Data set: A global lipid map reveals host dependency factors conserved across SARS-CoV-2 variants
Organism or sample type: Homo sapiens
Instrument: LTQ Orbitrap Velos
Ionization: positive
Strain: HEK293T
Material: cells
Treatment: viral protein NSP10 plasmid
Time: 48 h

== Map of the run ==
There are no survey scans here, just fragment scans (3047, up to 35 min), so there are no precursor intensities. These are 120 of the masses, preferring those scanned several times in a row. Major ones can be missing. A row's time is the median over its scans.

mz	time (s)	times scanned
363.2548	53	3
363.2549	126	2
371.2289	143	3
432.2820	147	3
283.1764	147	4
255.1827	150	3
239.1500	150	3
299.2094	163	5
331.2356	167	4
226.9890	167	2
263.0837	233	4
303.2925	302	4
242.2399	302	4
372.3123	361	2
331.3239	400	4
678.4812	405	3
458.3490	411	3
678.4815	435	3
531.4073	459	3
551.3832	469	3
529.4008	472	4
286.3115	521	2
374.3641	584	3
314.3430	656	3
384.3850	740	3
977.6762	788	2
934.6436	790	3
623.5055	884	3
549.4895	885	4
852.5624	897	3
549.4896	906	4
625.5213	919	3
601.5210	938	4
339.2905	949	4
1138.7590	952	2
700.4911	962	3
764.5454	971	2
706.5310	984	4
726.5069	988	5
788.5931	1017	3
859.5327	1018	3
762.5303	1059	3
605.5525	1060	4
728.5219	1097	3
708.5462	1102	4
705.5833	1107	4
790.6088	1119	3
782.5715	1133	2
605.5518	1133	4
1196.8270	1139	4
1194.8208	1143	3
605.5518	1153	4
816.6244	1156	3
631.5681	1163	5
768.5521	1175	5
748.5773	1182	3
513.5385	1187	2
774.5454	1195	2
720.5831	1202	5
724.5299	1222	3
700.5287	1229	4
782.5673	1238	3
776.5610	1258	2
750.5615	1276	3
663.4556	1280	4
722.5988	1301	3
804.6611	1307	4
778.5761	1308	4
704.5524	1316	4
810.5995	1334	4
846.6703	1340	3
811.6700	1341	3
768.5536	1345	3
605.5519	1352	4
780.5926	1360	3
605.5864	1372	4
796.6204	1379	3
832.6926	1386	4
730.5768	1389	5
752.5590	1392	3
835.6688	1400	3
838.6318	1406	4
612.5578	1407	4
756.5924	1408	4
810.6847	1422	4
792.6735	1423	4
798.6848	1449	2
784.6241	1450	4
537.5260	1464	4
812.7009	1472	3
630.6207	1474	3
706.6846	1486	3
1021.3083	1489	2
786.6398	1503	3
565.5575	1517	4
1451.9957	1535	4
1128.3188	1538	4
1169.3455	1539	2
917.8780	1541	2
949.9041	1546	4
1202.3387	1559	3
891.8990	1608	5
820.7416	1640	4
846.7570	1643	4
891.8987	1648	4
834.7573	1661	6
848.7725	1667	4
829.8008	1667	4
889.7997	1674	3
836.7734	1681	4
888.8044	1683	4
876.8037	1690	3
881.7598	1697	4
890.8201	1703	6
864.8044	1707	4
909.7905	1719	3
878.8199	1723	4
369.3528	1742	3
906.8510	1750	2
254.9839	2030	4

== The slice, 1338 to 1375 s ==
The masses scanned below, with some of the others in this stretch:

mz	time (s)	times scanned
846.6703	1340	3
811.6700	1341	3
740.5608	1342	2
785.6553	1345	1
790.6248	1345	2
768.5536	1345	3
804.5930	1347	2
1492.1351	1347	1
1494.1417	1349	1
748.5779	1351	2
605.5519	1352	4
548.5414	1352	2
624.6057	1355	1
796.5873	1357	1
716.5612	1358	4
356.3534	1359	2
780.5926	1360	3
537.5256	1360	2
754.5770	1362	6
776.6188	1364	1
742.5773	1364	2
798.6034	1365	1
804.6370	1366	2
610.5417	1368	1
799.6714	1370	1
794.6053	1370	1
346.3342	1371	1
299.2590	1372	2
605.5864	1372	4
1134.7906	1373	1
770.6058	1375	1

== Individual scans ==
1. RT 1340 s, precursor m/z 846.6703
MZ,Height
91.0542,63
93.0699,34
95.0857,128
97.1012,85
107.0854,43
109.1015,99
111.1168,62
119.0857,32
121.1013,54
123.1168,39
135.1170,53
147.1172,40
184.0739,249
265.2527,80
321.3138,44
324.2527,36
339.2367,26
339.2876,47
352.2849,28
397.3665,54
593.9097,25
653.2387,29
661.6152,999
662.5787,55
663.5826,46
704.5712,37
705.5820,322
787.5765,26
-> Fragments with one fitting formula: 135.1170 C10H15+, 121.1013 C9H13+, 111.1168 C8H15+, 109.1015 C8H13+, 97.1012 C7H13+, 95.0857 C7H11+, 91.0542 C7H7+.

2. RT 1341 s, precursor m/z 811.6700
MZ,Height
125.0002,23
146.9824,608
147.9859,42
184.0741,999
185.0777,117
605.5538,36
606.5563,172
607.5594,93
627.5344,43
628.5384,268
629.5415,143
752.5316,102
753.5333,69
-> [M+H]+ of SM 42:3;O2, C47H91N2O6P.

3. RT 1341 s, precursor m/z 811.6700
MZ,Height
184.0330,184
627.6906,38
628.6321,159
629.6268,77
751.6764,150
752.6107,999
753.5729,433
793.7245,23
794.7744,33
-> [M+H]+ of SM 42:3;O2, C47H91N2O6P. A better scan would help confirm this.
Peaks:
  752.6107 C45H85O6P+•
  629.6268 C43H81O2+

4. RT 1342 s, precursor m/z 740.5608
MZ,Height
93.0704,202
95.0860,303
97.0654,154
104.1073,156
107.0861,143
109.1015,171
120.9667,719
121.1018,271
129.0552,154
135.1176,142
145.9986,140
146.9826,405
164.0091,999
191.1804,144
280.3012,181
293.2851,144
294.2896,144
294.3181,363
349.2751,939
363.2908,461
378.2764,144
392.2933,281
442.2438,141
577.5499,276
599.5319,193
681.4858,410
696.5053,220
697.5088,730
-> Best ion formula, uncertain: C42H79NO7P+. Class: Glycerophospholipids.
Peaks:
  697.5088 C39H72NO7P+•
  681.4858 C39H70O7P+ (loss of C3H9N)
  392.2933 C20H43NO4P+
  378.2764 C23H38O4+•
  363.2908 C23H39O3+
  349.2751 C22H37O3+
  293.2851 C20H37O+
  280.3012 C19H38N+
  191.1804 C14H23+
  135.1176 C10H15+
  129.0552 C6H9O3+
  121.1018 C9H13+
  109.1015 C8H13+
  107.0861 C8H11+
  104.1073 C5H14NO+
  97.0654 C6H9O+
  95.0860 C7H11+
  93.0704 C7H9+

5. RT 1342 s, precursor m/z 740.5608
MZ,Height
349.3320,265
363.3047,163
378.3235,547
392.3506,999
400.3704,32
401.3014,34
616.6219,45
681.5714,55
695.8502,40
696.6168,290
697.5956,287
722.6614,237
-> Best ion formula, uncertain: C42H79NO7P+. A better scan would help confirm this.

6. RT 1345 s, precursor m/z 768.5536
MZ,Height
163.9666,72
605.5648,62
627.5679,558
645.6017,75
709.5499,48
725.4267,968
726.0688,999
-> Composition C41H80NNaO8P+; not identified further. A better scan would help confirm this. Some main peaks are unassigned, so the spectrum may be mixed.

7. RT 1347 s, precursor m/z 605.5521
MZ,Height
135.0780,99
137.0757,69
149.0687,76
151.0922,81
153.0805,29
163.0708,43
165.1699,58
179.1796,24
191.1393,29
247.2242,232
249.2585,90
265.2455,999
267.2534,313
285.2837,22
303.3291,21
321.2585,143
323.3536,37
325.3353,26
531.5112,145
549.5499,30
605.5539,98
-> Best ion formula, uncertain: C39H73O4+. A better scan would help confirm this. Some main peaks are unassigned, so the spectrum may be mixed.

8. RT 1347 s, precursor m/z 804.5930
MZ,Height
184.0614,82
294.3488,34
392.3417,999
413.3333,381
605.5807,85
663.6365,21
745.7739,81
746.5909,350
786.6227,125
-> Composition C47H83NO7P+; not identified further. Class: Glycerophospholipids. A better scan would help confirm this.
Peaks:
  184.0614 C8H10NO4+

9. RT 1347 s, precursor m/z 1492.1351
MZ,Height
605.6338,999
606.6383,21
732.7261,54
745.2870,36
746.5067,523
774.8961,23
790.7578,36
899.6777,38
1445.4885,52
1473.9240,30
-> Best ion formula, uncertain: C82H161N2O16P2+. Another ion of the same compound would help confirm this. Some main peaks are unassigned, so the spectrum may be mixed.

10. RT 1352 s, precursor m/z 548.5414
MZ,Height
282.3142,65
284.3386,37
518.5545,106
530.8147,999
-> Composition C36H70NO2+; not identified further. A better scan would help confirm this. Some main peaks are unassigned, so the spectrum may be mixed.

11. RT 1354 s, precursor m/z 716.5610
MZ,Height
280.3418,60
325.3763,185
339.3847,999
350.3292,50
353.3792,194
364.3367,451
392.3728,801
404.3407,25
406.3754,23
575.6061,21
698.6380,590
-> Best ion formula, uncertain: C40H79NO7P+. A better scan would help confirm this.

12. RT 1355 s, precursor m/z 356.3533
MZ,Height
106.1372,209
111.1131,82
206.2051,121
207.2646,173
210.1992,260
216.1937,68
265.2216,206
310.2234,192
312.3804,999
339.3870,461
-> Composition C22H46NO2+; not identified further.

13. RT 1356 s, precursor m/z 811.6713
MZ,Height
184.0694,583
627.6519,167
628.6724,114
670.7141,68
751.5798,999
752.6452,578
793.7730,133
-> Best ion formula, uncertain: C47H92N2O6P+.

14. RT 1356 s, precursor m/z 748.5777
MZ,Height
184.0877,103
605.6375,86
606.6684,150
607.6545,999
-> Best ion formula, uncertain: C41H81NO8P+. What was isolated is the M+2 isotope of that ion.

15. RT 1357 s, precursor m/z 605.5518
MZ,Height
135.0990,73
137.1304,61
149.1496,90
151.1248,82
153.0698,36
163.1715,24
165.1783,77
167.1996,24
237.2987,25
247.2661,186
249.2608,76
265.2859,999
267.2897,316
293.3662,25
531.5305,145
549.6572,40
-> Best ion formula, uncertain: C39H73O4+. A better scan would help confirm this. Some main peaks are unassigned, so the spectrum may be mixed.

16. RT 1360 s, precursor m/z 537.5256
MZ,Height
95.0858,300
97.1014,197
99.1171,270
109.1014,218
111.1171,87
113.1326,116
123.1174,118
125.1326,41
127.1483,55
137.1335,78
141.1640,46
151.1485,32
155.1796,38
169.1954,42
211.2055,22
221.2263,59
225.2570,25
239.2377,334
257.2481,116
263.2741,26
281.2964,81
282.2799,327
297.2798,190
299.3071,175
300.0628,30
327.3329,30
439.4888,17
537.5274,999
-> Fragments with one fitting formula: 169.1954 C12H25+, 155.1796 C11H23+, 151.1485 C11H19+, 141.1640 C10H21+, 137.1335 C10H17+, 127.1483 C9H19+, 125.1326 C9H17+, 123.1174 C9H15+, 113.1326 C8H17+, 111.1171 C8H15+, 109.1014 C8H13+, 99.1171 C7H15+, 97.1014 C7H13+, 95.0858 C7H11+.

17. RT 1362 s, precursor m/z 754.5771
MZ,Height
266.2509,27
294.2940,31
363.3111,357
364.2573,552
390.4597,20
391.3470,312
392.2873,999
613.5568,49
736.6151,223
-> Best ion formula, uncertain: C43H81NO7P+.

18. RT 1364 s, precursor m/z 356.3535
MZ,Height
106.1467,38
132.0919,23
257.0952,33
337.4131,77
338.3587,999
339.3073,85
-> Best ion formula, uncertain: C22H46NO2+. Some main peaks are unassigned, so the spectrum may be mixed.

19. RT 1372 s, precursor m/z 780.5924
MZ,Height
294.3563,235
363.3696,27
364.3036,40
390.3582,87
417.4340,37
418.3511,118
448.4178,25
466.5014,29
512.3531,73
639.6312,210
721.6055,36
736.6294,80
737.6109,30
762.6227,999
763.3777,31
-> Best ion formula, uncertain: C45H83NO7P+. Some main peaks are unassigned, so the spectrum may be mixed.

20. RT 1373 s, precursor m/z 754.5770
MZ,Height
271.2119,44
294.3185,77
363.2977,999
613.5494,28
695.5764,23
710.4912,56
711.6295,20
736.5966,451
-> Composition C43H81NO7P+; not identified further.

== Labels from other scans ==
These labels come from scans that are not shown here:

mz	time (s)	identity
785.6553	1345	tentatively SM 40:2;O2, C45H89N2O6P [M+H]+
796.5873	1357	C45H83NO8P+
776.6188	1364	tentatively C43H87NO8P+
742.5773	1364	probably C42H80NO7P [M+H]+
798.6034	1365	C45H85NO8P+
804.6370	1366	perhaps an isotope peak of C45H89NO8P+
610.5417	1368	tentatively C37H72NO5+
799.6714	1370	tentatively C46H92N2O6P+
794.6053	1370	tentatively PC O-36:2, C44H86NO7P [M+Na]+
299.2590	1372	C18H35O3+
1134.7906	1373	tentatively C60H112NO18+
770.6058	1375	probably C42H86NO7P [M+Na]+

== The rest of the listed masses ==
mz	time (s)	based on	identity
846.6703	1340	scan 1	no label
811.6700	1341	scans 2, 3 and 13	likely SM 42:3;O2, C47H91N2O6P [M+H]+
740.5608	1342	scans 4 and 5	tentatively C42H79NO7P+
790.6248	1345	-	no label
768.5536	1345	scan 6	probably C41H80NNaO8P+ (the spectrum may be mixed)
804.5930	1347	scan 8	probably C47H83NO7P+
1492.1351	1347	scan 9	tentatively C82H161N2O16P2+ (the spectrum may be mixed)
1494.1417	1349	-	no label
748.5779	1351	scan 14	perhaps an isotope peak of C41H81NO8P+
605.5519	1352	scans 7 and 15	tentatively C39H73O4+ (the spectrum may be mixed)
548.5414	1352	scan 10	probably C36H70NO2+ (the spectrum may be mixed)
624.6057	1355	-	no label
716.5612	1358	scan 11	tentatively C40H79NO7P+
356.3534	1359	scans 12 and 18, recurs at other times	probably C22H46NO2+ (perhaps background, or a peak's tail)
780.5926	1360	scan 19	tentatively C45H83NO7P+ (the spectrum may be mixed)
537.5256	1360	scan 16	no label
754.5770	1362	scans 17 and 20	tentatively C43H81NO7P+
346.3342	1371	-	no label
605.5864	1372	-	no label